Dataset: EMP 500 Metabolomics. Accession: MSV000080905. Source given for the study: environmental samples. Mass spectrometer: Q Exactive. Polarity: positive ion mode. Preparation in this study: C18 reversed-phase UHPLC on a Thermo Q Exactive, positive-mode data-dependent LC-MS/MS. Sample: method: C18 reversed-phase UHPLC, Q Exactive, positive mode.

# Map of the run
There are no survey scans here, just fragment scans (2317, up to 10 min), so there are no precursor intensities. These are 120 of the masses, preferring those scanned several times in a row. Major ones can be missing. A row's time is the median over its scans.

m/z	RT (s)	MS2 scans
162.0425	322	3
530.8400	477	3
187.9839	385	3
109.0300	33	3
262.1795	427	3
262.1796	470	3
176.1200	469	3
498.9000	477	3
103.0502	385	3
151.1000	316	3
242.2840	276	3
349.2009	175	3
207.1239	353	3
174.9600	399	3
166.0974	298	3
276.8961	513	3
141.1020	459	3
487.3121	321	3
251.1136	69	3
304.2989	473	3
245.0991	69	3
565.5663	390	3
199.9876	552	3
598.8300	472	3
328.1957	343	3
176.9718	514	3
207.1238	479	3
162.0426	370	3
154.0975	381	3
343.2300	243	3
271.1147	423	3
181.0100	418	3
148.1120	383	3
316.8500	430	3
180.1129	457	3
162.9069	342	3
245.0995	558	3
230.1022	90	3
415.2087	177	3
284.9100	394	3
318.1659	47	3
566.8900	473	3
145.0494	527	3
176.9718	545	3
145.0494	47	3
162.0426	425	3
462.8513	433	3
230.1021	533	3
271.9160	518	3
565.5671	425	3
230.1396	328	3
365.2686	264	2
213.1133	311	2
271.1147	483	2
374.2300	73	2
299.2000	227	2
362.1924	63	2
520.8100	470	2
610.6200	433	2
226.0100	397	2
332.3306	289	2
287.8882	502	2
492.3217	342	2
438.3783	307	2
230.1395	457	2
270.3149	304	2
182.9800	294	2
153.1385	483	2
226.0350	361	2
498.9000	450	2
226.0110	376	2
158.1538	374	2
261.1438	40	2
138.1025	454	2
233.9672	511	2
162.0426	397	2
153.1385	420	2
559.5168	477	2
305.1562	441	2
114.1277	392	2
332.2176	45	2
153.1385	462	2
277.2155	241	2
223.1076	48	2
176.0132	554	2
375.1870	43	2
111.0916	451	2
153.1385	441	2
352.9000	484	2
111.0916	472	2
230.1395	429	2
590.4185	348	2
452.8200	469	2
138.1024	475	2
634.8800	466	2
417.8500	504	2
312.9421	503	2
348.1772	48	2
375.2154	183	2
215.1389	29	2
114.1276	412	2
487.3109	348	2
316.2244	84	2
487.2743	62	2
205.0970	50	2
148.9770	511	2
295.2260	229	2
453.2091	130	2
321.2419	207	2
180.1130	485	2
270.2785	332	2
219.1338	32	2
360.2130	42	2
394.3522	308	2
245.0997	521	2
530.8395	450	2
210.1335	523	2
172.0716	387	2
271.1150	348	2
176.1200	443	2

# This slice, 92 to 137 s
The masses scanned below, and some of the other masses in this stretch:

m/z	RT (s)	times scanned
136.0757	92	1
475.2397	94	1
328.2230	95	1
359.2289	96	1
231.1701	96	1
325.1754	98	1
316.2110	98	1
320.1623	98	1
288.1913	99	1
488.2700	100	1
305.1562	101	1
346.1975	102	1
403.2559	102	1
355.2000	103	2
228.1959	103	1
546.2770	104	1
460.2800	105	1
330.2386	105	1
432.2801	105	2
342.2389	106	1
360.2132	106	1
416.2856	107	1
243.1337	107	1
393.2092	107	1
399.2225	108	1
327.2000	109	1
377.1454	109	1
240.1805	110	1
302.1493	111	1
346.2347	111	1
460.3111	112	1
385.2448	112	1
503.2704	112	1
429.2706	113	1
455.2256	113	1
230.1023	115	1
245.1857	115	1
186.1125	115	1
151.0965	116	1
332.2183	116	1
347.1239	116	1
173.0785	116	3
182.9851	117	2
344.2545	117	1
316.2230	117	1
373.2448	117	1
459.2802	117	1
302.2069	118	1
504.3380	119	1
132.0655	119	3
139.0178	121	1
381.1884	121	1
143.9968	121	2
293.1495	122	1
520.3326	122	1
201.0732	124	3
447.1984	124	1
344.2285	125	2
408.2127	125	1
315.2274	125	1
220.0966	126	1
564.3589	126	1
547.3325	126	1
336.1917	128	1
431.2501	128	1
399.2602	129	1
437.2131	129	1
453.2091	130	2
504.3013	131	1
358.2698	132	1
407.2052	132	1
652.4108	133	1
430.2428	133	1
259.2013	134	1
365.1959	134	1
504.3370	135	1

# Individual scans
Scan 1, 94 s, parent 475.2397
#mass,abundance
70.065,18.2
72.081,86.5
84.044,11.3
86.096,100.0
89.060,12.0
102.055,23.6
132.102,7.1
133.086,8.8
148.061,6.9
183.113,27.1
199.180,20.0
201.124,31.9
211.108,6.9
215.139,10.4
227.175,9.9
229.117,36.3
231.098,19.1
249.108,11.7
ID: Composition C20H35N4O9+; not identified further. Class: Polypeptides.

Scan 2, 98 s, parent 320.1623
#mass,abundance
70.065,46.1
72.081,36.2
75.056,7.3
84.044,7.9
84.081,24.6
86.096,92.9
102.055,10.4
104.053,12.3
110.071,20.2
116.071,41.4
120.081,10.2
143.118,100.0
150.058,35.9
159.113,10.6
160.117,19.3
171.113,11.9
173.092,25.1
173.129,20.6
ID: Likely formula C13H25N3O4S ([M+H]+, ion C13H26N3O4S+).
Ranked candidates for C13H25N3O4S [M+H]+:
Gly-Ile-Met, CCC(C)C(NC(=O)CN)C(=O)NC(CCSC)C(=O)O, p=18%
none of these, p=82%

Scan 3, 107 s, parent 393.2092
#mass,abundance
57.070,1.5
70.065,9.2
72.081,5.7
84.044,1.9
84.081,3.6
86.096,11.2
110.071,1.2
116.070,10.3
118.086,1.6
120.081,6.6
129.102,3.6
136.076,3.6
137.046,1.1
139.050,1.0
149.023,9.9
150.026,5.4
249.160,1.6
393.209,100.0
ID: By mass alone: 120.081 C8H10N+, 116.070 C5H10NO2+, 86.096 C5H12N+, 72.081 C4H10N+, 70.065 C4H8N+. Commonly read as 120.081 (phenylalanine immonium), 86.096 (leucine or isoleucine immonium), 70.065 (proline immonium), though other structures fit.

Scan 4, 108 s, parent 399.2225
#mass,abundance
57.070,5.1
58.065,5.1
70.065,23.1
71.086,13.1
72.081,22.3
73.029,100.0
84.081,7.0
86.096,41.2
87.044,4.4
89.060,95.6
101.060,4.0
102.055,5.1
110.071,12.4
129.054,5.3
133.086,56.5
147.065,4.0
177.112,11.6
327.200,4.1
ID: By mass alone: 133.086 C6H13O3+, 89.060 C4H9O2+, 86.096 C5H12N+, 73.029 C3H5O2+, 70.065 C4H8N+. Commonly read as 133.086 (polyethylene glycol unit), 89.060 (polyethylene glycol unit), 86.096 (leucine or isoleucine immonium), though other structures fit. Ranked ion formulas (unconfirmed): C18H31N4O6+, score 0.09.

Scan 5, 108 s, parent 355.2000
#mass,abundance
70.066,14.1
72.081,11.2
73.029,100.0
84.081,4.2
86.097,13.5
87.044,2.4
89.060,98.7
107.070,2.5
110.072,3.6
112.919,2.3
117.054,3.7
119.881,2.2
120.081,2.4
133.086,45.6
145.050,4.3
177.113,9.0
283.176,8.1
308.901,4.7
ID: By mass alone: 133.086 C6H13O3+, 89.060 C4H9O2+, 86.097 C5H12N+, 73.029 C3H5O2+, 70.066 C4H8N+. Commonly read as 133.086 (polyethylene glycol unit), 89.060 (polyethylene glycol unit), though other structures fit.

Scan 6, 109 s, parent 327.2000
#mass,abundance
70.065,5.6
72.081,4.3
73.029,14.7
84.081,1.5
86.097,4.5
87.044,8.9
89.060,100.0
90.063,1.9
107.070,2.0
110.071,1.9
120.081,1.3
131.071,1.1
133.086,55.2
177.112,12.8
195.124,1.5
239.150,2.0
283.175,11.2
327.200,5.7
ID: Likely heptaethylene glycol, OCCOCCOCCOCCOCCOCCOCCO (C14H30O8, [M+H]+). Class: Organooxygen compounds.
Ranked candidates for C14H30O8 [M+H]+:
heptaethylene glycol, OCCOCCOCCOCCOCCOCCOCCO, p=73%
none of these, p=27%

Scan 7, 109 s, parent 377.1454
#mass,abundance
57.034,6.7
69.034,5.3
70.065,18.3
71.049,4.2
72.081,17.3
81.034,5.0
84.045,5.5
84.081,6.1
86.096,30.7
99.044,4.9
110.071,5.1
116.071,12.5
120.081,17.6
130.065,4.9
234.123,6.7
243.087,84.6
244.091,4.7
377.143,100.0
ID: [M+H]+ of C17H20N4O6; best candidate, uncertain: Riboflavin, Cc1cc2nc3c(=O)[nH]c(=O)nc-3n(CC(O)C(O)C(O)CO)c2cc1C. Class: Pteridines and derivatives.
Ranked candidates for C17H20N4O6 [M+H]+:
Riboflavin, Cc1cc2nc3c(=O)[nH]c(=O)nc-3n(CC(O)C(O)C(O)CO)c2cc1C, p=69%
Cc1cc2nc(-c3nnco3)c(=O)n(CC(O)C(O)C(O)CO)c2cc1C, p=8%
Cc1cccc2c1nc1c(=O)n(C)c(=O)nc-1n2CC(O)C(O)C(O)CO, p=7%
Cc1cc2nc3[nH]c(=O)n(CC(O)C(O)C(O)CO)c(=O)c3nc2cc1C, p=6%
none of these, p=10%

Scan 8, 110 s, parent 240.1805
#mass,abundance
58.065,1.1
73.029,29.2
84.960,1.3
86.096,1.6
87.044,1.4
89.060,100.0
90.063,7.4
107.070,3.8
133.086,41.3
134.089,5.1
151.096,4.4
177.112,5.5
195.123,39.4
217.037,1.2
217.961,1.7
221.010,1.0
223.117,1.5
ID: Losses from the precursor: C2H7N to 195.123. [M+NH4]+ of C10H22O5; best candidate, uncertain: 3,6,9,12-Tetraoxatetradecan-1-ol, CCOCCOCCOCCOCCO. Class: Organooxygen compounds.
Ranked candidates for C10H22O5 [M+NH4]+:
3,6,9,12-Tetraoxatetradecan-1-ol, CCOCCOCCOCCOCCO, p=54%
none of these, p=46%

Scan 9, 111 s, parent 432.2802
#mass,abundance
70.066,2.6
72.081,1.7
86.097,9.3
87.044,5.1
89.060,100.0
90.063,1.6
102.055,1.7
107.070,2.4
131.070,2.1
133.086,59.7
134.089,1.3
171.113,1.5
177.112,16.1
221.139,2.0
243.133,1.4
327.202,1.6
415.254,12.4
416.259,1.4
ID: Losses from the precursor: NH3 to 415.254. Likely Nonaethylene glycol, OCCOCCOCCOCCOCCOCCOCCOCCOCCO (C18H38O10, [M+NH4]+). Class: Organooxygen compounds.
Ranked candidates for C18H38O10 [M+NH4]+:
Nonaethylene glycol, OCCOCCOCCOCCOCCOCCOCCOCCOCCO, p=87%
none of these, p=13%

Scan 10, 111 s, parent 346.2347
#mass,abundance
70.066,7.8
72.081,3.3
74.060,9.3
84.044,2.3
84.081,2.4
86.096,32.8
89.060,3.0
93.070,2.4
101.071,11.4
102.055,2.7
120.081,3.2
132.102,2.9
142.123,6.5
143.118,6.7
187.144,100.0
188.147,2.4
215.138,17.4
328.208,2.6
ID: Likely formula C16H31N3O5 ([M+H]+, ion C16H32N3O5+). Class: Polypeptides.
Ranked candidates for C16H31N3O5 [M+H]+:
Thr-Ile-Ile, CCC(C)C(NC(=O)C(NC(=O)C(N)C(C)O)C(C)CC)C(=O)O, p=13%
Thr-Ile-Leu, CCC(C)C(NC(=O)C(N)C(C)O)C(=O)NC(CC(C)C)C(=O)O, p=7%
Thr-Leu-Ile, CCC(C)C(NC(=O)C(CC(C)C)NC(=O)C(N)C(C)O)C(=O)O, p=5%
none of these, p=75%

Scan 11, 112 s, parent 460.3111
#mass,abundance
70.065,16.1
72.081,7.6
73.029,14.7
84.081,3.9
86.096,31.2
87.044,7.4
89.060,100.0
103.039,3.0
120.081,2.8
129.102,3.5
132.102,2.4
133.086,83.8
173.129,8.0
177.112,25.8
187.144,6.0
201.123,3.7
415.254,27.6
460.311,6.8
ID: Losses from the precursor: C2H7N to 415.254. Best ion formula, uncertain: C20H46NO10+. Class: Organooxygen compounds. This scan alone may not settle the call.

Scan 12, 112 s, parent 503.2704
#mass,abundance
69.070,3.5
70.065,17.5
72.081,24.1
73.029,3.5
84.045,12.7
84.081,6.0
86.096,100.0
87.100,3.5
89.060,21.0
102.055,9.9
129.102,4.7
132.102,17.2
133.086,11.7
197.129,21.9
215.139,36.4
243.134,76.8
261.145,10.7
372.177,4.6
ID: [M+H]+ of C22H38N4O9; a weak lead is CC(C)CC(N)C(=O)NC(CCC(=O)O)C(=O)NC(CCC(=O)O)C(=O)NC(CC(C)C)C(=O)O or something close to it. Class: Polypeptides.
Ranked candidates for C22H38N4O9 [M+H]+:
CC(C)CC(N)C(=O)NC(CCC(=O)O)C(=O)NC(CCC(=O)O)C(=O)NC(CC(C)C)C(=O)O, p=34%
none of these, p=66%

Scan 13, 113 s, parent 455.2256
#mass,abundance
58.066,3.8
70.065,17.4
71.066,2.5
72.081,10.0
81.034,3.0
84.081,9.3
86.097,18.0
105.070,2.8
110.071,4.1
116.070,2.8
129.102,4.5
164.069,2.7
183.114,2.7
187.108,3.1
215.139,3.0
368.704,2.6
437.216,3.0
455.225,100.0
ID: Losses from the precursor: H2O to 437.216. Best ion formula, uncertain: C22H32N4NaO5+. Another ion of the same compound would help confirm this.

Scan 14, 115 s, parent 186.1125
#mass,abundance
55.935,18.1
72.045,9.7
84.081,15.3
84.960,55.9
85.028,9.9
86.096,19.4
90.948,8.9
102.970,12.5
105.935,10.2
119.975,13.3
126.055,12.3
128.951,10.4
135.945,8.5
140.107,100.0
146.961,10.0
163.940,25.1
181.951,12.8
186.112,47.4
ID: Losses from the precursor: CH2O2 to 140.107. Composition C9H16NO3+; not identified further. This scan alone may not settle the call.

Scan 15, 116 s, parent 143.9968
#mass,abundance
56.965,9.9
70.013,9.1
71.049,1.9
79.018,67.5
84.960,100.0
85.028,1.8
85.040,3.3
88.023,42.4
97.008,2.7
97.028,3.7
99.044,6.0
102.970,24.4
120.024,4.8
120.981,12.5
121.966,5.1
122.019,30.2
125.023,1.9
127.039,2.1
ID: Likely inorganic or metal-containing ion. This scan alone may not settle the call.

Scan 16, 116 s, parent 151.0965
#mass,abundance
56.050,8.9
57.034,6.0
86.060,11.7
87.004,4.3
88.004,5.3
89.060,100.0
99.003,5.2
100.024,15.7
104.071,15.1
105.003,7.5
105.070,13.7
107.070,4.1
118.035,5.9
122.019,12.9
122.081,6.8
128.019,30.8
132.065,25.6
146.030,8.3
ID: Likely formula C6H14O4 ([M+H]+, ion C6H15O4+). Much of the strong signal is not assigned to this ion.

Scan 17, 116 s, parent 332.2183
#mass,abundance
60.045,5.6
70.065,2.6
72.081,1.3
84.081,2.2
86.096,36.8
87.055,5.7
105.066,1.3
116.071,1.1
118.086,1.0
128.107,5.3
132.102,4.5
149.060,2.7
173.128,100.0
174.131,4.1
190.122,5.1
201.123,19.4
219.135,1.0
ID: Likely formula C15H29N3O5 ([M+H]+, ion C15H30N3O5+).
Ranked candidates for C15H29N3O5 [M+H]+:
Ser-Ile-Ile, CCC(C)C(NC(=O)C(NC(=O)C(N)CO)C(C)CC)C(=O)O, p=16%
Ser-Ile-Leu, CCC(C)C(NC(=O)C(N)CO)C(=O)NC(CC(C)C)C(=O)O, p=10%
Ser-Leu-Leu, CC(C)CC(NC(=O)C(CC(C)C)NC(=O)C(N)CO)C(=O)O, p=4%
Ser-Leu-Ile, CCC(C)C(NC(=O)C(CC(C)C)NC(=O)C(N)CO)C(=O)O, p=4%
none of these, p=66%

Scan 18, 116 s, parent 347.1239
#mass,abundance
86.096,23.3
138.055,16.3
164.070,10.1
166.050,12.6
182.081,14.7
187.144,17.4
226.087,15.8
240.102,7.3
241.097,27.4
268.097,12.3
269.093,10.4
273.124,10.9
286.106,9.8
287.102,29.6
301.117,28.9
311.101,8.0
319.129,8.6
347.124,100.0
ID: Losses from the precursor: CO to 319.129, C2H4O2 to 287.102, C2H2O3 to 273.124. Likely formula C17H18N2O6 ([M+H]+, ion C17H19N2O6+).

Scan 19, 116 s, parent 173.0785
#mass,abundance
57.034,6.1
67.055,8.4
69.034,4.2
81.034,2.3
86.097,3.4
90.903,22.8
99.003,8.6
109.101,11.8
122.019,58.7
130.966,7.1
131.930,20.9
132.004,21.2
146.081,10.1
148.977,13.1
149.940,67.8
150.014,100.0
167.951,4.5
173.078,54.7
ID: Best ion formula, uncertain: C6H14NaO4+. This scan alone may not settle the call. Much of the strong signal is not assigned to this ion.

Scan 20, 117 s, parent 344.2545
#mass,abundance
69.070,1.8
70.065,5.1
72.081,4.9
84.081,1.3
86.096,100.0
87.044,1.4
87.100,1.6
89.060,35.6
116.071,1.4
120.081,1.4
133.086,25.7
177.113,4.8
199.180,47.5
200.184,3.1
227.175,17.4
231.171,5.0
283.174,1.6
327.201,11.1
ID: Likely formula C17H33N3O4 ([M+H]+, ion C17H34N3O4+). Class: Polypeptides.

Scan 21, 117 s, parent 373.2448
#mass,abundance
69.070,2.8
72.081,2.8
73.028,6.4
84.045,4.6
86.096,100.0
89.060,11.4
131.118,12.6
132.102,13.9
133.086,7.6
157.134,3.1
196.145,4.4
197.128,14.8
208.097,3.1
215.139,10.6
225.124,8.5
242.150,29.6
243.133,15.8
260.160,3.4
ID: [M+H]+ of C17H32N4O5; a weak lead is Gln-Leu-Ile, CCC(C)C(NC(=O)C(CC(C)C)NC(=O)C(N)CCC(N)=O)C(=O)O or something close to it. Class: Carboxylic acids and derivatives.

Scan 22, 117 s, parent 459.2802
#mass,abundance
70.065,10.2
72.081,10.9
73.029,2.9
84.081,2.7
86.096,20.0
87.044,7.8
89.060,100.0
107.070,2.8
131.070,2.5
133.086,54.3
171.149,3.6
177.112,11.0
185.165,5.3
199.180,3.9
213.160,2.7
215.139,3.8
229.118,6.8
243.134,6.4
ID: By mass alone: 133.086 C6H13O3+, 89.060 C4H9O2+, 86.096 C5H12N+, 72.081 C4H10N+, 70.065 C4H8N+. Commonly read as 133.086 (polyethylene glycol unit), 89.060 (polyethylene glycol unit), 86.096 (leucine or isoleucine immonium), though other structures fit. Ranked ion formulas (unconfirmed): C21H39N4O7+, score 0.17.

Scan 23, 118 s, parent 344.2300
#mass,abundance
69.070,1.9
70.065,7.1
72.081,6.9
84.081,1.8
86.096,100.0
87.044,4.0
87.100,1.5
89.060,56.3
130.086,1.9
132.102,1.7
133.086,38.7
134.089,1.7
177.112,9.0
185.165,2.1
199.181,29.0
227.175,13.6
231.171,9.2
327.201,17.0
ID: By mass alone: 133.086 C6H13O3+, 89.060 C4H9O2+, 86.096 C5H12N+, 72.081 C4H10N+, 70.065 C4H8N+. Commonly read as 133.086 (polyethylene glycol unit), 89.060 (polyethylene glycol unit), 86.096 (leucine or isoleucine immonium), though other structures fit.

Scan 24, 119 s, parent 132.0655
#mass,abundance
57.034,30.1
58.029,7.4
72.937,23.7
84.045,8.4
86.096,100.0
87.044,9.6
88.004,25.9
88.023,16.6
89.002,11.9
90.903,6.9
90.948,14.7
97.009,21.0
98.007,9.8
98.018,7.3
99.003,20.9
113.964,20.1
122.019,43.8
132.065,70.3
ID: Losses from the precursor: C2H5NO2 to 57.034. Composition C5H10NO3+; not identified further. Possibly formed in the source. Much of the strong signal is not assigned to this ion.

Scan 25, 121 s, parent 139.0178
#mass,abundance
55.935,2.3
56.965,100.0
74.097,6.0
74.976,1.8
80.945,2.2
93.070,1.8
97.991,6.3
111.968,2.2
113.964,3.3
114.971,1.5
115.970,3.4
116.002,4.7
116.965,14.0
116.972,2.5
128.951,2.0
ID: Likely inorganic or metal-containing ion.

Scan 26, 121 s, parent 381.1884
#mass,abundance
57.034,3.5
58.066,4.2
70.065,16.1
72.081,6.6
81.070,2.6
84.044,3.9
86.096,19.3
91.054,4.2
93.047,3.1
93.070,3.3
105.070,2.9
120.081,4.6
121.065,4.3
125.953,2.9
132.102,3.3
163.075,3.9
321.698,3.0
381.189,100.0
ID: By mass alone: 121.065 C8H9O+, 120.081 C8H10N+, 86.096 C5H12N+, 72.081 C4H10N+, 70.065 C4H8N+. Commonly read as 120.081 (phenylalanine immonium), 86.096 (leucine or isoleucine immonium), 70.065 (proline immonium), though other structures fit.

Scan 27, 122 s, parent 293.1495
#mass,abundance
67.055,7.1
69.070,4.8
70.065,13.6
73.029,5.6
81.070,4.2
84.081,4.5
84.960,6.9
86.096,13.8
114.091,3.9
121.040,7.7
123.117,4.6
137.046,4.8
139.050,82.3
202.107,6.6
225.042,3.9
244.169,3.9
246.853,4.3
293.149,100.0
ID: Likely formula C15H20N2O4 ([M+H]+, ion C15H21N2O4+). This scan alone may not settle the call.
Ranked candidates for C15H20N2O4 [M+H]+:
2-acetamido-6-benzamidohexanoic acid, CC(=O)NC(CCCCNC(=O)c1ccccc1)C(=O)O, p=20%
6-acetamido-2-benzamidohexanoic acid, CC(=O)NCCCCC(NC(=O)c1ccccc1)C(=O)O (in silico), p=10%
none of these, p=70%

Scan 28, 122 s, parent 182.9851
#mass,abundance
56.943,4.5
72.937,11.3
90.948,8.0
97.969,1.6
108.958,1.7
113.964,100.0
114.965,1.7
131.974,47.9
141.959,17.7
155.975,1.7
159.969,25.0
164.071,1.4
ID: Likely inorganic or metal-containing ion.

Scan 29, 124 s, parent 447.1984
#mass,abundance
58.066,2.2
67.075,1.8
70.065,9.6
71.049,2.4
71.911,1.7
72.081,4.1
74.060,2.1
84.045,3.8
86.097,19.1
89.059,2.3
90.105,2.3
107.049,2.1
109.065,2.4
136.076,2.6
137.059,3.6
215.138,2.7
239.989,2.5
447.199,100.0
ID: By mass alone: 136.076 C8H10NO+, 86.097 C5H12N+, 84.045 C4H6NO+, 72.081 C4H10N+, 70.065 C4H8N+. Commonly read as 86.097 (leucine or isoleucine immonium), 84.045 (glutamate or glutamine fragment), 70.065 (proline immonium), though other structures fit.

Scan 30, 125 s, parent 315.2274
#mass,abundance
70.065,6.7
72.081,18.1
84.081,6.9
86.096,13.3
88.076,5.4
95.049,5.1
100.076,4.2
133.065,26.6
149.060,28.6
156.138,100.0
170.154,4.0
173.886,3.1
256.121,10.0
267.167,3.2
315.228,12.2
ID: Likely formula C16H30N2O4 ([M+H]+, ion C16H31N2O4+). Class: Carboxylic acids and derivatives.

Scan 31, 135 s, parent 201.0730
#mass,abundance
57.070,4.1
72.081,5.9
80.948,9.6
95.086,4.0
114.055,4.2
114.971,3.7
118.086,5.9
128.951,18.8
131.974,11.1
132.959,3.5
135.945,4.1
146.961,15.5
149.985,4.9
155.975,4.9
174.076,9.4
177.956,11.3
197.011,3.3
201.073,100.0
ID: Likely inorganic or metal-containing ion.

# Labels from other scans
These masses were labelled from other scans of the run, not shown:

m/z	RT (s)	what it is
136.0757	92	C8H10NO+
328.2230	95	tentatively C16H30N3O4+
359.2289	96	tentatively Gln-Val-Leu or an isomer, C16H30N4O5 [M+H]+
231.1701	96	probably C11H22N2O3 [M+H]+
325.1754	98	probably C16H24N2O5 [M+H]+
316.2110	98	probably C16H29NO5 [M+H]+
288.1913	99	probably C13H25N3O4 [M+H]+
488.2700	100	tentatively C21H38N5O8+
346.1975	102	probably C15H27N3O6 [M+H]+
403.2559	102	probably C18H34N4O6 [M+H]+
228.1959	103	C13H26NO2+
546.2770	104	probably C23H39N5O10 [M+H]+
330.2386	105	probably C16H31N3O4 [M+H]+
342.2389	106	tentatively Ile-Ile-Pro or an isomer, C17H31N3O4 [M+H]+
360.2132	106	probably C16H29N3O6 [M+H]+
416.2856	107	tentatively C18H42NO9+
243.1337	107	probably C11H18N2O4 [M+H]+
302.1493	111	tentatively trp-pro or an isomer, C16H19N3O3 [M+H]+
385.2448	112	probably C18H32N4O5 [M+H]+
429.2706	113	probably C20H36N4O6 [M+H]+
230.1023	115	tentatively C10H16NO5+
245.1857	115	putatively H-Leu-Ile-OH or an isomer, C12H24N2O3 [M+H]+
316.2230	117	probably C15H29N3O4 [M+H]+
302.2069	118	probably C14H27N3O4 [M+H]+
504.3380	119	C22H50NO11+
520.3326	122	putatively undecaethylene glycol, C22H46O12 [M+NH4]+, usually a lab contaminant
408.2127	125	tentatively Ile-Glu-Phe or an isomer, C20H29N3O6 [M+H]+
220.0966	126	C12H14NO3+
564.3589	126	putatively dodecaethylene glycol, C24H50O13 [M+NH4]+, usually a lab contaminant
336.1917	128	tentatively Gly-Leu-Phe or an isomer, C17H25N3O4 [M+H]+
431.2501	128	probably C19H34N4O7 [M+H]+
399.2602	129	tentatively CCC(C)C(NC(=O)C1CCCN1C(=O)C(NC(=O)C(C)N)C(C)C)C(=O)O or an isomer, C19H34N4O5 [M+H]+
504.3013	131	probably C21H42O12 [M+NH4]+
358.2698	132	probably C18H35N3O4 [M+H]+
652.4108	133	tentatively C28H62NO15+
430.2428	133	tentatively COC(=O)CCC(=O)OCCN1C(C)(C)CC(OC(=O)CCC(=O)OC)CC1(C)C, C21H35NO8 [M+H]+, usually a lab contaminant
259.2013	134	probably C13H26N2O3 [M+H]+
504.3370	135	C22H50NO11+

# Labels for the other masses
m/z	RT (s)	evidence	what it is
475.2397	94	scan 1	C20H35N4O9+
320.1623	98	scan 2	probably C13H25N3O4S [M+H]+
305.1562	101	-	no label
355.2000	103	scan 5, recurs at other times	no label (perhaps background, or a peak's tail)
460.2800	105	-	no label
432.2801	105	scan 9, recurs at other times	likely Nonaethylene glycol, C18H38O10 [M+NH4]+, usually a lab contaminant (perhaps background, or a peak's tail)
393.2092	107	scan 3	no label
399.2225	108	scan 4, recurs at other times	no label (perhaps background, or a peak's tail)
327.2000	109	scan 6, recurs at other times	likely heptaethylene glycol, C14H30O8 [M+H]+, usually a lab contaminant (perhaps background, or a peak's tail)
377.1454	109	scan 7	tentatively Riboflavin, C17H20N4O6 [M+H]+
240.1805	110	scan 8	tentatively 3,6,9,12-Tetraoxatetradecan-1-ol, C10H22O5 [M+NH4]+, usually a lab contaminant
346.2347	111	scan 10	probably C16H31N3O5 [M+H]+
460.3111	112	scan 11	tentatively C20H46NO10+
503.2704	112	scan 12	tentatively CC(C)CC(N)C(=O)NC(CCC(=O)O)C(=O)NC(CCC(=O)O)C(=O)NC(CC(C)C)C(=O)O or an isomer, C22H38N4O9 [M+H]+
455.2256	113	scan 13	tentatively C22H32N4NaO5+
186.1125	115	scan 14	probably C9H16NO3+
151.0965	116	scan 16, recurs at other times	probably C6H14O4 [M+H]+ (the spectrum may be mixed) (perhaps background, or a peak's tail)
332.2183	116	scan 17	probably C15H29N3O5 [M+H]+
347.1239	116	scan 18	probably C17H18N2O6 [M+H]+
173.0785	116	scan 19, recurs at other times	tentatively C6H14NaO4+ (the spectrum may be mixed) (perhaps background, or a peak's tail)
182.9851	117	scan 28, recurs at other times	probably an inorganic or metal-containing ion (perhaps background, or a peak's tail)
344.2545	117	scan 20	probably C17H33N3O4 [M+H]+
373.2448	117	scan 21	tentatively Gln-Leu-Ile or an isomer, C17H32N4O5 [M+H]+
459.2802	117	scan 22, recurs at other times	no label (perhaps background, or a peak's tail)
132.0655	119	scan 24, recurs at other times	probably C5H10NO3+ (the spectrum may be mixed) (perhaps background, or a peak's tail)
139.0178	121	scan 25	probably an inorganic or metal-containing ion
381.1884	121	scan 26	no label
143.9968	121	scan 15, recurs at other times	probably an inorganic or metal-containing ion (perhaps background, or a peak's tail)
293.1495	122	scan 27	probably C15H20N2O4 [M+H]+
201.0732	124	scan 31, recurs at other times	probably an inorganic or metal-containing ion (perhaps background, or a peak's tail)
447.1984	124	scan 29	no label
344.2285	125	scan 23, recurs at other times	no label (perhaps background, or a peak's tail)
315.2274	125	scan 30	probably C16H30N2O4 [M+H]+
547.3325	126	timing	probably [M+H]+ of the molecule that gives 564.3589 (putatively dodecaethylene glycol), usually a lab contaminant
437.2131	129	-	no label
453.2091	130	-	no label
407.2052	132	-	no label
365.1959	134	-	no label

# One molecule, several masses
- At 126 s, 2 masses probably come from one molecule, putatively dodecaethylene glycol (C24H50O13), usually a lab contaminant: 564.3589 [M+NH4]+ and 547.3325 [M+H]+.